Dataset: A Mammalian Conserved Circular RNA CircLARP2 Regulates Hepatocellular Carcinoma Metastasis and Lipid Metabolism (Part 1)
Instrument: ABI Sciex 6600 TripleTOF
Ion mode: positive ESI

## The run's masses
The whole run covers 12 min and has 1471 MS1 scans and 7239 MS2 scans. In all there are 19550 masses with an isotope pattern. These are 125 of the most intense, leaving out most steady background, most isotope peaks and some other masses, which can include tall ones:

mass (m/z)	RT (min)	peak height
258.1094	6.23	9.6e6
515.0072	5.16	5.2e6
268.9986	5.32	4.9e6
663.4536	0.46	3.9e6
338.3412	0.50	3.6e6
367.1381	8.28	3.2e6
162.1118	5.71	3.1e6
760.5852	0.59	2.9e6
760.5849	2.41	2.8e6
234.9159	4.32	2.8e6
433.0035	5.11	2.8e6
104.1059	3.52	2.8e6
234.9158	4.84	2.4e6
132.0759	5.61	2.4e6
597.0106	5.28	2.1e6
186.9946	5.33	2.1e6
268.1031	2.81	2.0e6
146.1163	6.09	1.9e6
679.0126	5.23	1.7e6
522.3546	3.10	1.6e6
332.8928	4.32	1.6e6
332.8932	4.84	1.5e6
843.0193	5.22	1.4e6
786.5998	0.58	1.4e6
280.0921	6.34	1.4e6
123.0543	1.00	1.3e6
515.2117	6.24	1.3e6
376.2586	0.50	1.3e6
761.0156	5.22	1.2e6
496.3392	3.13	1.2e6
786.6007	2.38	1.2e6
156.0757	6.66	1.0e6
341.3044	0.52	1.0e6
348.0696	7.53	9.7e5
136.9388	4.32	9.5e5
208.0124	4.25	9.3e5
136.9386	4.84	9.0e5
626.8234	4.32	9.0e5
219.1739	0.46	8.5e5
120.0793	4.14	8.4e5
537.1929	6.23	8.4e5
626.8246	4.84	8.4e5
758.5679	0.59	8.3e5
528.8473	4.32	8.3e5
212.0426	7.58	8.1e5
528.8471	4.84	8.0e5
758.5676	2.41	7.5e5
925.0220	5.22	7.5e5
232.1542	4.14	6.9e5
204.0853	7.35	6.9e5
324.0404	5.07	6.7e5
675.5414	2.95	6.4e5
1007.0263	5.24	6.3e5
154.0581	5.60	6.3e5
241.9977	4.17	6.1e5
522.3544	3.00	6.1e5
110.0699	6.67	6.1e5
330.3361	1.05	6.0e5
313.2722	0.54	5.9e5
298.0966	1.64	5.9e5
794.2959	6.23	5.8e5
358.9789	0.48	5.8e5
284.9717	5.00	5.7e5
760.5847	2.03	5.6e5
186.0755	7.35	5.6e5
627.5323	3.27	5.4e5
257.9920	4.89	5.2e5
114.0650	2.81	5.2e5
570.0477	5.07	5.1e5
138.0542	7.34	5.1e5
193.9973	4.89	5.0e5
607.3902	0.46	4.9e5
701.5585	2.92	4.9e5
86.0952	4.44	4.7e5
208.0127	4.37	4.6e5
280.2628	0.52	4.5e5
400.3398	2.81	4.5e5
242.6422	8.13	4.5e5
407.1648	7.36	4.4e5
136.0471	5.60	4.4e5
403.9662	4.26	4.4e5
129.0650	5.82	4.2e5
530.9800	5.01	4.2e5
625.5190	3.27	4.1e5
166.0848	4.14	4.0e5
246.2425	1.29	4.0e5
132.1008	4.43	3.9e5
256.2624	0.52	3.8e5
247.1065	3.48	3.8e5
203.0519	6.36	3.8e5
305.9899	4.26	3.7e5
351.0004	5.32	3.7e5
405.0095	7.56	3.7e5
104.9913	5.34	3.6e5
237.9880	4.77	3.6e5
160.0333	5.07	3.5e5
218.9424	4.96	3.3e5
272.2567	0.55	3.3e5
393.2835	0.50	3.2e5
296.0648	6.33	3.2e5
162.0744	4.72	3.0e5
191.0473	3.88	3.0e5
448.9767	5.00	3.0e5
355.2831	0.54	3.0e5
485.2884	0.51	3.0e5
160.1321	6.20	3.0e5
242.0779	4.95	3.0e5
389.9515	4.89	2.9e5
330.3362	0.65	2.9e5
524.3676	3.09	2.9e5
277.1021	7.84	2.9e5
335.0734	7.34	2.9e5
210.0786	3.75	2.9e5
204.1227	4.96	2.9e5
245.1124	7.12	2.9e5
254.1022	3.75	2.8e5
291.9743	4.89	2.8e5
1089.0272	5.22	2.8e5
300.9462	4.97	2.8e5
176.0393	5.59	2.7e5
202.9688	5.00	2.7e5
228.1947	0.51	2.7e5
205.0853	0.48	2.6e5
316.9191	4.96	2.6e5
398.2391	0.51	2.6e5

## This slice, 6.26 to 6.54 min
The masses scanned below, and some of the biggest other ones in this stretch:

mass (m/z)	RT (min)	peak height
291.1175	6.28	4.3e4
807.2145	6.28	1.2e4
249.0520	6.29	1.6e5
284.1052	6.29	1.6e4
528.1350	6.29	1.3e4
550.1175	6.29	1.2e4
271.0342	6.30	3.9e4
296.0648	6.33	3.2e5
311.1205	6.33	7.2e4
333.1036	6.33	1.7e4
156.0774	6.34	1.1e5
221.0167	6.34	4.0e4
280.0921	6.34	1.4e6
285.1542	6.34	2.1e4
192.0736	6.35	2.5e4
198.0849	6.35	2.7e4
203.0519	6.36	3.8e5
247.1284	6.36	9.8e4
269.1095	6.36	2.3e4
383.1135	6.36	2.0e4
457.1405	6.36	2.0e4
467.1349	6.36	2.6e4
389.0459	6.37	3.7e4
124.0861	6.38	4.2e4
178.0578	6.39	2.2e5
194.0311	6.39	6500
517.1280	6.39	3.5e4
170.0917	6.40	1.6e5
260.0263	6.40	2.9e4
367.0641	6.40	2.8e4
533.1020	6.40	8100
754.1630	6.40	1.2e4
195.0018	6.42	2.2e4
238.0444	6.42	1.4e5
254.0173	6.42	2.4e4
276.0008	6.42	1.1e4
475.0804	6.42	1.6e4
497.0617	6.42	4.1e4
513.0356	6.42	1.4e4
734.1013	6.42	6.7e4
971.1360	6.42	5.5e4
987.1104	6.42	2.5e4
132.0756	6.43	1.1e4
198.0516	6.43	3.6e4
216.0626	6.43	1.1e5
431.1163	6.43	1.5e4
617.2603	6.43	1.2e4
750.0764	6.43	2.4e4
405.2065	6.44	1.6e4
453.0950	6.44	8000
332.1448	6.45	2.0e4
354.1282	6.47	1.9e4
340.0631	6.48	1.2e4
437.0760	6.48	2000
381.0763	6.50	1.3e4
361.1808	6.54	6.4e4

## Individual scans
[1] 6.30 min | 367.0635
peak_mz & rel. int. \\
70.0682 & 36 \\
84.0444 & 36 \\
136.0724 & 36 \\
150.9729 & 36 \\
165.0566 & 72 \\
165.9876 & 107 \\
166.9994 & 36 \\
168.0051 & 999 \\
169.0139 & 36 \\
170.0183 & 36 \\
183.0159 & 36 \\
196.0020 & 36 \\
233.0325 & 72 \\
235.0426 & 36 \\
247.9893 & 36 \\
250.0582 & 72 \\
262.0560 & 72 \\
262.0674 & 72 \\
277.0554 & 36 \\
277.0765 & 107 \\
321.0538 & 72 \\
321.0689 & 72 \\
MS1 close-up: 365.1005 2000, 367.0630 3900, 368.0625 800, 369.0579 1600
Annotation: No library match. Formula candidates: C10H16N4O9P+, score 0.23.

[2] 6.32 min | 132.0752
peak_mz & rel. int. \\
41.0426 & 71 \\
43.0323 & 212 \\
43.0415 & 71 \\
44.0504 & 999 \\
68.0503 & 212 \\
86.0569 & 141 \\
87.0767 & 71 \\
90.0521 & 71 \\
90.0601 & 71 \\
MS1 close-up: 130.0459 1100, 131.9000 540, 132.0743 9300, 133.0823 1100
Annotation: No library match. Formula: undetermined.

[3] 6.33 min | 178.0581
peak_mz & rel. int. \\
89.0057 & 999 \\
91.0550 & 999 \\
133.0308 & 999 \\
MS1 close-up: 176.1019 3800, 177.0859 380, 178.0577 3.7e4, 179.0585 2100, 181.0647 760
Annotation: Tentative composition C6H9N3NaO2+. This scan alone may not settle the call. Some main peaks are unassigned, so the spectrum may be mixed.

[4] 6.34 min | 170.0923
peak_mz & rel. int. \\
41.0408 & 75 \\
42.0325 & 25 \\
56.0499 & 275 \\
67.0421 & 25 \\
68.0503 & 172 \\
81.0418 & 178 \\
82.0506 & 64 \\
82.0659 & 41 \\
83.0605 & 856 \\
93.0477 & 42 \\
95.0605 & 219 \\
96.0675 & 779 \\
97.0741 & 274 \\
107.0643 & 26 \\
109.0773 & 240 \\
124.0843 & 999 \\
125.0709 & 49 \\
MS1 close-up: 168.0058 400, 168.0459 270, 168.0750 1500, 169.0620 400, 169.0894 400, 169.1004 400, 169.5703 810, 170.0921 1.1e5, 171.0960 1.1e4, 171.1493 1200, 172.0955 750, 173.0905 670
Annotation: Level 2: 1-Methyl-L-histidine | C7H11N3O2 | [M+H]+ | Cn1cnc(CC(N)C(=O)O)c1 The isomer 3-methylhistidine (Cn1cncc1CC(N)C(=O)O) fits about as well. (Organic acids and derivatives / Carboxylic acids and derivatives).
Assigned peaks: 125.0709: C6H9N2O+ loss of CH3NO; 109.0773: C6H9N2+ loss of CH3NO2; 95.0605: C5H7N2+ loss of C2H5NO2; 83.0605: C4H7N2+ loss of C3H5NO2; 82.0659: C5H8N+ loss of C2H4N2O2; 68.0503: C4H6N+; 56.0499: C3H6N+; 42.0325: C2H4N+

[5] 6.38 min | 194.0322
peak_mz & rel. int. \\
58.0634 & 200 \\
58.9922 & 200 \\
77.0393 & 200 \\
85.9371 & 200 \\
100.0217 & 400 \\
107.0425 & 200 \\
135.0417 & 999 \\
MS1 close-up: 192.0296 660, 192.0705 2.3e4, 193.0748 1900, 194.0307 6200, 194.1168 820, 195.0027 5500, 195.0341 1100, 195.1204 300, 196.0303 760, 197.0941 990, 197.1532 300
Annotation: Composition C6H9KN3O2+; not identified further. Another ion of the same compound would help confirm this.

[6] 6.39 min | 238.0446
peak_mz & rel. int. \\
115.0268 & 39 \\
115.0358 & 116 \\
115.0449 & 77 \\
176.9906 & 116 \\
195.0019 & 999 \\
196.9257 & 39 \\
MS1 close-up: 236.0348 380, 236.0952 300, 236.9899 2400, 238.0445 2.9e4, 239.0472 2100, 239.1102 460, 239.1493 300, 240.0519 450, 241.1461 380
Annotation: Tentatively glycerol-3-phosphoethanolamine, NCCOP(=O)(O)OCC(O)CO (C5H14NO6P, [M+Na]+). Likely class: Glycerophospholipids.
Ranked candidates for C5H14NO6P [M+Na]+: glycerol-3-phosphoethanolamine, NCCOP(=O)(O)OCC(O)CO, p=0.60; other, p=0.40
Assigned peaks: 195.0019: C3H9NaO6P+ loss of C2H5N; 115.0358: C3H8NaO3+

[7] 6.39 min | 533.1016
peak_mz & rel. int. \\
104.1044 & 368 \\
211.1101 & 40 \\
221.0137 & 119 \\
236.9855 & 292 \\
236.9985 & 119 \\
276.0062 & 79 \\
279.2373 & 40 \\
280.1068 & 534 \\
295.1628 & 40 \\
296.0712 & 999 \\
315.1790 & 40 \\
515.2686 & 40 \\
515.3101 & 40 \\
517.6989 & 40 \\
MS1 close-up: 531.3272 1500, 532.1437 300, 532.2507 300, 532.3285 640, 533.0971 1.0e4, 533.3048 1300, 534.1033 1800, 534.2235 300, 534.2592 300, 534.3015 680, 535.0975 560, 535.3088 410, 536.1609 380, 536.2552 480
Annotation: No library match. Formula candidates: C15H27N4O13P2+, score 0.20.

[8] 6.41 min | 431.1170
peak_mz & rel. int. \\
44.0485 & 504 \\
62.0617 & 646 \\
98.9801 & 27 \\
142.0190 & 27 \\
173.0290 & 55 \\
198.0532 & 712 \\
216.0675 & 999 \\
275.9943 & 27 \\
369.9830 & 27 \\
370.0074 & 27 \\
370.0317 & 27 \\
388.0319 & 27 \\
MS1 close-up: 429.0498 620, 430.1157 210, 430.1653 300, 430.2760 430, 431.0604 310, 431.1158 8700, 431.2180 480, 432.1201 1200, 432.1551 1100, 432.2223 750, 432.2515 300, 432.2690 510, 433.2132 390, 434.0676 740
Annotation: Comes out with scan 6, and together they fit one molecule, C5H14NO6P, as [M+Na]+ there and [2M+H]+ here. So this ion is probably C10H29N2O12P2+.
Assigned peaks: 198.0532: C5H13NO5P+; 44.0485: C2H6N+

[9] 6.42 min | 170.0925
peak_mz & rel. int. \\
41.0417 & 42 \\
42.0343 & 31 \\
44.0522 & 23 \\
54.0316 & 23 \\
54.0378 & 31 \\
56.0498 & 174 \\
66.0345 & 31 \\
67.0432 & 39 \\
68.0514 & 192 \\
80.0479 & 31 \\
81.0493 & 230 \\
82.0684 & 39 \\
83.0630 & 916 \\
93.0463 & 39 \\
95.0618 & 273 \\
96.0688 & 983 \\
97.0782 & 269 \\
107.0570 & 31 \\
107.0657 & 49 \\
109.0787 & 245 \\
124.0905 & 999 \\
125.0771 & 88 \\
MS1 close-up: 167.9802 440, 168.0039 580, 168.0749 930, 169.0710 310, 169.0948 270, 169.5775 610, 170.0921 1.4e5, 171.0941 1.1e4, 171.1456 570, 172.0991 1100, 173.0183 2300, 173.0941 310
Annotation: Tentative composition C7H12N3O2+. This spectrum alone may not be enough to confirm it.

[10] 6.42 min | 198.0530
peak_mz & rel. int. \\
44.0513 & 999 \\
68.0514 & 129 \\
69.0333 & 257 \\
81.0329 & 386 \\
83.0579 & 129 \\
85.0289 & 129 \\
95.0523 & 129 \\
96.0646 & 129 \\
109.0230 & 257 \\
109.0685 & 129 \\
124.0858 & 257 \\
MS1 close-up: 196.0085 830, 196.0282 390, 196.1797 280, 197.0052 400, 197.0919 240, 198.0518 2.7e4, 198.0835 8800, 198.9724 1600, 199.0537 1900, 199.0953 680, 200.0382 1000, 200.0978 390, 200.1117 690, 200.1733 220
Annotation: Composition C5H13NO5P+; not identified further. Another ion of the same compound would help confirm this. Some main peaks are unassigned, so the spectrum may be mixed.

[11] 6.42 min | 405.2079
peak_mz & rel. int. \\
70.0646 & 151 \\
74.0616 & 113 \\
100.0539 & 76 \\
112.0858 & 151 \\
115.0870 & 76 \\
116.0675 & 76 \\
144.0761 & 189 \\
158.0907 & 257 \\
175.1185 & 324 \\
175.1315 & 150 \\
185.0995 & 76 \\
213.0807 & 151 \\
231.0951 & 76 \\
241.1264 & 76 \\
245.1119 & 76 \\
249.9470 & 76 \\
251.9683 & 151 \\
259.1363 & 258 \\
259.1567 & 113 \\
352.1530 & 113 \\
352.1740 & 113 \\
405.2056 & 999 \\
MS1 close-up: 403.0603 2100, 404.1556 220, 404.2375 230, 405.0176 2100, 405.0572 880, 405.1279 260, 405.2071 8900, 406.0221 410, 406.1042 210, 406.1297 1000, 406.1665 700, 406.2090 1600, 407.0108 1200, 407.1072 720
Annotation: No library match. Formula: undetermined. Small ions: 115.0870 C5H11N2O+, 70.0646 C4H8N+.

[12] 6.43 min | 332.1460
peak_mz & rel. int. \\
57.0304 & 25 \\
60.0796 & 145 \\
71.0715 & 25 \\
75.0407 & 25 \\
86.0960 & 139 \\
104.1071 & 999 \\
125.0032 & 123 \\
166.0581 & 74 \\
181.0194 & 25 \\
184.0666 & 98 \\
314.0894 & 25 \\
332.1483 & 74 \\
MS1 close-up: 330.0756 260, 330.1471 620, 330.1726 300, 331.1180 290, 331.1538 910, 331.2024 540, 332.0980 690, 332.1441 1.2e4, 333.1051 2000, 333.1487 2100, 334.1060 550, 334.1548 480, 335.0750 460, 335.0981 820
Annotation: Likely formula C11H26NO8P ([M+H]+, ion C11H27NO8P+).
Ranked candidates for C11H26NO8P [M+H]+: C[N+](C)(C)CCOP(=O)([O-])OCC(O)COCC(O)CO (in silico), p=0.17; other, p=0.83
Assigned peaks: 332.1483: C11H27NO8P+ (precursor); 104.1071: C5H14NO+; 86.0960: C5H12N+; 60.0796: C3H10N+

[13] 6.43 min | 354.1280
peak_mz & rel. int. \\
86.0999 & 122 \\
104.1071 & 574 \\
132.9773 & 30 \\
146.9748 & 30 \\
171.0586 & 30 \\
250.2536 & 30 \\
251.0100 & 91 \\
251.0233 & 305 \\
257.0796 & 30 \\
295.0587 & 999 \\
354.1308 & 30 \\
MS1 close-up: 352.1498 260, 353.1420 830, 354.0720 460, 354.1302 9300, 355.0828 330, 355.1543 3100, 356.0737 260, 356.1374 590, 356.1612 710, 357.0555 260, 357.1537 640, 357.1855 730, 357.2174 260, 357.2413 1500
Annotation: Comes out with scan 12, and the two masses fit one molecule, C11H26NO8P, as [M+H]+ there and [M+Na]+ here. The ion is then C11H26NNaO8P+.

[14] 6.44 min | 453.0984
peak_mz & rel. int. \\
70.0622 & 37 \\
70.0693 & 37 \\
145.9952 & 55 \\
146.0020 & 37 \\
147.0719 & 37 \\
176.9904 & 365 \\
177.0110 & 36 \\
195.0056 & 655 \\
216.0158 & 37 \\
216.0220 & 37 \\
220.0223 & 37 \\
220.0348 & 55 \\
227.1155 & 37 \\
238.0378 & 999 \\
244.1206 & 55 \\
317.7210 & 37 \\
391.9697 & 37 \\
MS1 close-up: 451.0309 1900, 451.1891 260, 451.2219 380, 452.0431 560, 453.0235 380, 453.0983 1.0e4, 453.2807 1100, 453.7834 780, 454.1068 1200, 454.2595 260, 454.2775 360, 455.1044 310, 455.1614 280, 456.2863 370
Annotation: Tentative composition C10H28N2NaO12P2+.
Assigned peaks: 244.1206: C8H24NO3P2+

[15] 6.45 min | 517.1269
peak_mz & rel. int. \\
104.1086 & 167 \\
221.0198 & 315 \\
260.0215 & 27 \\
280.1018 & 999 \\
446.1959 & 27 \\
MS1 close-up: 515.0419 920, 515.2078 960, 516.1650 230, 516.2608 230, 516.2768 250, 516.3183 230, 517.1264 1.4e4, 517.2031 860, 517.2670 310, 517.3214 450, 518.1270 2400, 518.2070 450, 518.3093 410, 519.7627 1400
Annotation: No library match. Formula candidates: C24H25N2O9S+, score 0.08.

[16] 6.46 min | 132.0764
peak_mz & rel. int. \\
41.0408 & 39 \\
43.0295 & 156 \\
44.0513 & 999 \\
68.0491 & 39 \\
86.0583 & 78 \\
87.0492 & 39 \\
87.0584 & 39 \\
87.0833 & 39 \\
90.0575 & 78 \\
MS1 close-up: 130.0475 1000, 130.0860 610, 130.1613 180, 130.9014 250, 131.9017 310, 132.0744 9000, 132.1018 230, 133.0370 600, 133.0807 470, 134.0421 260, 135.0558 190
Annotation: Neutral formula C4H9N3O2 ([M+H]+); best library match Creatine, SMILES C(=N)(N)N(C)CC(=O)O. Compound class: Organic acids and derivatives > Carboxylic acids and derivatives.

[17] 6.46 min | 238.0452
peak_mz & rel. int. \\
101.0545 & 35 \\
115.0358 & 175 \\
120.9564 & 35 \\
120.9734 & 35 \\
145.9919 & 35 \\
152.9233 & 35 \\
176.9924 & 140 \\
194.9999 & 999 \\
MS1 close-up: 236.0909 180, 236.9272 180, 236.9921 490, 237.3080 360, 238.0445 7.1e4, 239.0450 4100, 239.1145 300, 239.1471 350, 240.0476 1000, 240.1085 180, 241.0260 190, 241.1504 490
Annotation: Composition C5H14NNaO6P+; not identified further. Another ion of the same compound would help confirm this. Some main peaks are unassigned, so the spectrum may be mixed.

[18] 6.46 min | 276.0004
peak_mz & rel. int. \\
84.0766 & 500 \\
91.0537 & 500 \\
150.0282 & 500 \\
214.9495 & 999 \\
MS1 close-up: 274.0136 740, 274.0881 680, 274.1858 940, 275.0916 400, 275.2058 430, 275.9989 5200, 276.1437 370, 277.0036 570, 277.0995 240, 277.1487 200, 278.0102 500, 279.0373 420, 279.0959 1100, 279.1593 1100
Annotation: Composition C5H13KNNaO6P+; not identified further. Another ion of the same compound would help confirm this.
Assigned peaks: 214.9495: C3H6KNaO5P+ loss of C2H7NO; 150.0282: C2H10NNaO3P+

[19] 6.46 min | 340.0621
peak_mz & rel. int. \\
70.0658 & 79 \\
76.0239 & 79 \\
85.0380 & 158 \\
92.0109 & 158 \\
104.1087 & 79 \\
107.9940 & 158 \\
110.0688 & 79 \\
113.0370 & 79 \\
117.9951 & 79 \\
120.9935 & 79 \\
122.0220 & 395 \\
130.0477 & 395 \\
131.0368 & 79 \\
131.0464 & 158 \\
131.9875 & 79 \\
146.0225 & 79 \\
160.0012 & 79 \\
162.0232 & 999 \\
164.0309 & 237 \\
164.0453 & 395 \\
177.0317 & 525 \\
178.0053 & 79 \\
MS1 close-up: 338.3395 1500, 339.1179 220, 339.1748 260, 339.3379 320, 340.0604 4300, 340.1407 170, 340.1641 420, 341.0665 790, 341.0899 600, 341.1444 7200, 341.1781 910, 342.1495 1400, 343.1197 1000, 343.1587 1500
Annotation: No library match. Formula: undetermined. Losses from the precursor: C6H8O6 to 164.0309. Small ions: 70.0658 C4H8N+.

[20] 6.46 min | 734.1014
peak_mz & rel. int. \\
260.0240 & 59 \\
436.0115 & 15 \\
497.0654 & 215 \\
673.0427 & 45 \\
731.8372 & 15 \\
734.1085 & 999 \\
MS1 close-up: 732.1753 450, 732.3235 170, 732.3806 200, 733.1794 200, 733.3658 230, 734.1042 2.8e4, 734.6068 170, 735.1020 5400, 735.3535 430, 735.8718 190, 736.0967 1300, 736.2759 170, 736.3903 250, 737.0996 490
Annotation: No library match. Formula candidates: C34H24NO18+, score 0.17; C27H28NO23+, score 0.17.

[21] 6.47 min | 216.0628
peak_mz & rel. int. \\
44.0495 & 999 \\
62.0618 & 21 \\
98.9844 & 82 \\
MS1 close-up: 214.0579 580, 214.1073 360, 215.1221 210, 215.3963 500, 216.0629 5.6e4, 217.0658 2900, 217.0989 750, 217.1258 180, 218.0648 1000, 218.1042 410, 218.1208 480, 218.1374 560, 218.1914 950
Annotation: Appears at about the same time as scan 6, and the two masses fit one molecule, C5H14NO6P, as [M+Na]+ there and [M+H]+ here. Likely glycerol-3-phosphoethanolamine, NCCOP(=O)(O)OCC(O)CO (C5H14NO6P, [M+H]+).
Ranked candidates for C5H14NO6P [M+H]+: glycerol-3-phosphoethanolamine, NCCOP(=O)(O)OCC(O)CO, p=0.77; other, p=0.23
Assigned peaks: 98.9844: H4O4P+; 44.0495: C2H6N+

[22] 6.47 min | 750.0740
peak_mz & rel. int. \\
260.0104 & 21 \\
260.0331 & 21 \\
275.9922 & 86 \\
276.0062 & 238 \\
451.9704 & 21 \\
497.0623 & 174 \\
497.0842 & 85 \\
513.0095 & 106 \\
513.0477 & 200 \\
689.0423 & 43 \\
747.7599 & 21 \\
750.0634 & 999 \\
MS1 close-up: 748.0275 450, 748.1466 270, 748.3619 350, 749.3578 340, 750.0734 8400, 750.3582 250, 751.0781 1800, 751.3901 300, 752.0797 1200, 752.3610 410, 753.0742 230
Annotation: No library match. Formula candidates: C23H29NO25P+, score 0.10.

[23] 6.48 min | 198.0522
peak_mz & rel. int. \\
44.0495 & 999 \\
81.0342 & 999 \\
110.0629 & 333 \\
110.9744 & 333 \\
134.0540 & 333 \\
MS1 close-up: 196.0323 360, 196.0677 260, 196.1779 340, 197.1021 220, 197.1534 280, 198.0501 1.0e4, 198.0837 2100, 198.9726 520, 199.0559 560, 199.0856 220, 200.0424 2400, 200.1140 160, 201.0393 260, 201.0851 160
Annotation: Tentatively glycerol-3-phosphoethanolamine, NCCOP(=O)(O)OCC(O)CO (C5H14NO6P, [M+H-H2O]+). Another ion of the same compound would help confirm this.
Assigned peaks: 81.0342: C5H5O+; 44.0495: C2H6N+

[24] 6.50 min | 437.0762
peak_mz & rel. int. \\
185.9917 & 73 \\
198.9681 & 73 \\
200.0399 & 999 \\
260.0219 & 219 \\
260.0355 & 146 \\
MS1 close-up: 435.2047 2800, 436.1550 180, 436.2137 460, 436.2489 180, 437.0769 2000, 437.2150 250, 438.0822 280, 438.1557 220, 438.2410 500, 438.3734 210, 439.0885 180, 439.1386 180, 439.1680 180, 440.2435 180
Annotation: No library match. Formula candidates: C17H17N4O8S+, score 0.16.

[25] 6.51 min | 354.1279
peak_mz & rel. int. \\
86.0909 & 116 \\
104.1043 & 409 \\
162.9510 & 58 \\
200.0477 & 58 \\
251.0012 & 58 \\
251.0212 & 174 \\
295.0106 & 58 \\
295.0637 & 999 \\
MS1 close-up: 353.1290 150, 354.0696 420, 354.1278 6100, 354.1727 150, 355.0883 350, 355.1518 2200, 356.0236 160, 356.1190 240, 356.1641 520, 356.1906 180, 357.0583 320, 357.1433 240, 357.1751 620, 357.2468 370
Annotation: Comes out with scan 12, and the two masses fit one molecule, C11H26NO8P, as [M+H]+ there and [M+Na]+ here. That would make the ion C11H26NNaO8P+.

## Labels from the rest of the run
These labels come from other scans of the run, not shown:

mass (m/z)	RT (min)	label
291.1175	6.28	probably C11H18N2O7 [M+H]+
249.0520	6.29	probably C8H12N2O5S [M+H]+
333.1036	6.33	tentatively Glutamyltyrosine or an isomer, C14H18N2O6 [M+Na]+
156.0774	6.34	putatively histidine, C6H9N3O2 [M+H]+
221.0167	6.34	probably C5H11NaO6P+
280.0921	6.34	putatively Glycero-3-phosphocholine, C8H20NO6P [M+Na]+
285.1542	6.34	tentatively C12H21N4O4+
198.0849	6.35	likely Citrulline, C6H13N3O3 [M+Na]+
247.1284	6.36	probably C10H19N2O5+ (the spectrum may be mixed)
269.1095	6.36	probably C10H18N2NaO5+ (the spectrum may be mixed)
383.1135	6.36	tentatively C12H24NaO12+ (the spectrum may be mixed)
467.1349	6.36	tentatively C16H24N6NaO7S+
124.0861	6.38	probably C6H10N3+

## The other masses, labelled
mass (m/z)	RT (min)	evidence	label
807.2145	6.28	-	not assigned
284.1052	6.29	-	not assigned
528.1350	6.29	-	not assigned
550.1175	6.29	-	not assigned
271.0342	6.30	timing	probably [M+Na]+ of the molecule that gives 249.0520 (C8H12N2O5S)
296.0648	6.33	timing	probably [M+K]+ of the molecule that gives 280.0921 (putatively Glycero-3-phosphocholine)
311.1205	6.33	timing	probably [M+H]+ of the molecule that gives 333.1036 (tentatively Glutamyltyrosine or an isomer)
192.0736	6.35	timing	probably [M+Na]+ of the molecule that gives 170.0917 (putatively 1-Methyl-L-histidine or an isomer)
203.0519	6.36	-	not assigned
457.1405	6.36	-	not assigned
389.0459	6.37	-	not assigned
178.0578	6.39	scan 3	tentatively C6H9N3NaO2+ (the spectrum may be mixed)
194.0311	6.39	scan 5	probably C6H9KN3O2+
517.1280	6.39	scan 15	not assigned
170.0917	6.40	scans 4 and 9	putatively 1-Methyl-L-histidine or an isomer, C7H11N3O2 [M+H]+
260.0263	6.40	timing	probably [M+2Na-H]+ of the molecule that gives 216.0626 (likely glycerol-3-phosphoethanolamine)
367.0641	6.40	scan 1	not assigned
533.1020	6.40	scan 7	not assigned
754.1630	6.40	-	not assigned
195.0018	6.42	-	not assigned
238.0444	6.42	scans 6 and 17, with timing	probably [M+Na]+ of the molecule that gives 216.0626 (likely glycerol-3-phosphoethanolamine)
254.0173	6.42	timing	probably [M+K]+ of the molecule that gives 216.0626 (likely glycerol-3-phosphoethanolamine)
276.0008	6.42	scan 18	probably C5H13KNNaO6P+
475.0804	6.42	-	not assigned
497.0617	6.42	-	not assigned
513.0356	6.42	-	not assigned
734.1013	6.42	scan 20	not assigned
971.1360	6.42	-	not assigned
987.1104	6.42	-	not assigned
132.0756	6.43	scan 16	putatively Creatine, C4H9N3O2 [M+H]+
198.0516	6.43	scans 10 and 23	tentatively glycerol-3-phosphoethanolamine, C5H14NO6P [M+H-H2O]+
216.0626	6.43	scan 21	likely glycerol-3-phosphoethanolamine, C5H14NO6P [M+H]+
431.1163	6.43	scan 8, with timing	probably [2M+H]+ of the molecule that gives 216.0626 (likely glycerol-3-phosphoethanolamine)
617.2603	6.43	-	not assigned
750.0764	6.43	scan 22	not assigned
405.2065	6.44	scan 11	not assigned
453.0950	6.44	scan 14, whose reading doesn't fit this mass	not assigned
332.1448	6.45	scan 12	probably C11H26NO8P [M+H]+
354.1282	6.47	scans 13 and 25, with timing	probably [M+Na]+ of the molecule that gives 332.1448 (C11H26NO8P)
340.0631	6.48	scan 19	not assigned
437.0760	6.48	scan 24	not assigned
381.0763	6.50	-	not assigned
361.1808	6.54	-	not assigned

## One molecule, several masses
- At 6.29 min, 2 masses probably come from one molecule, C8H12N2O5S: 249.0520 [M+H]+ and 271.0342 [M+Na]+.
- At 6.33 min, 2 masses probably come from one molecule, tentatively Glutamyltyrosine or an isomer (C14H18N2O6): 333.1036 [M+Na]+ and 311.1205 [M+H]+.
- At 6.34 min, 2 masses probably come from one molecule, putatively Glycero-3-phosphocholine (C8H20NO6P): 280.0921 [M+Na]+ and 296.0648 [M+K]+.
- At 6.40 min, 2 masses probably come from one molecule, putatively 1-Methyl-L-histidine or an isomer (C7H11N3O2): 170.0917 [M+H]+ and 192.0736 [M+Na]+.
- At 6.43 min, 5 masses probably come from one molecule, likely glycerol-3-phosphoethanolamine (C5H14NO6P): 216.0626 [M+H]+, 238.0444 [M+Na]+, 254.0173 [M+K]+, 260.0263 [M+2Na-H]+ and 431.1163 [2M+H]+.
- At 6.45 min, 2 masses probably come from one molecule, C11H26NO8P: 332.1448 [M+H]+ and 354.1282 [M+Na]+.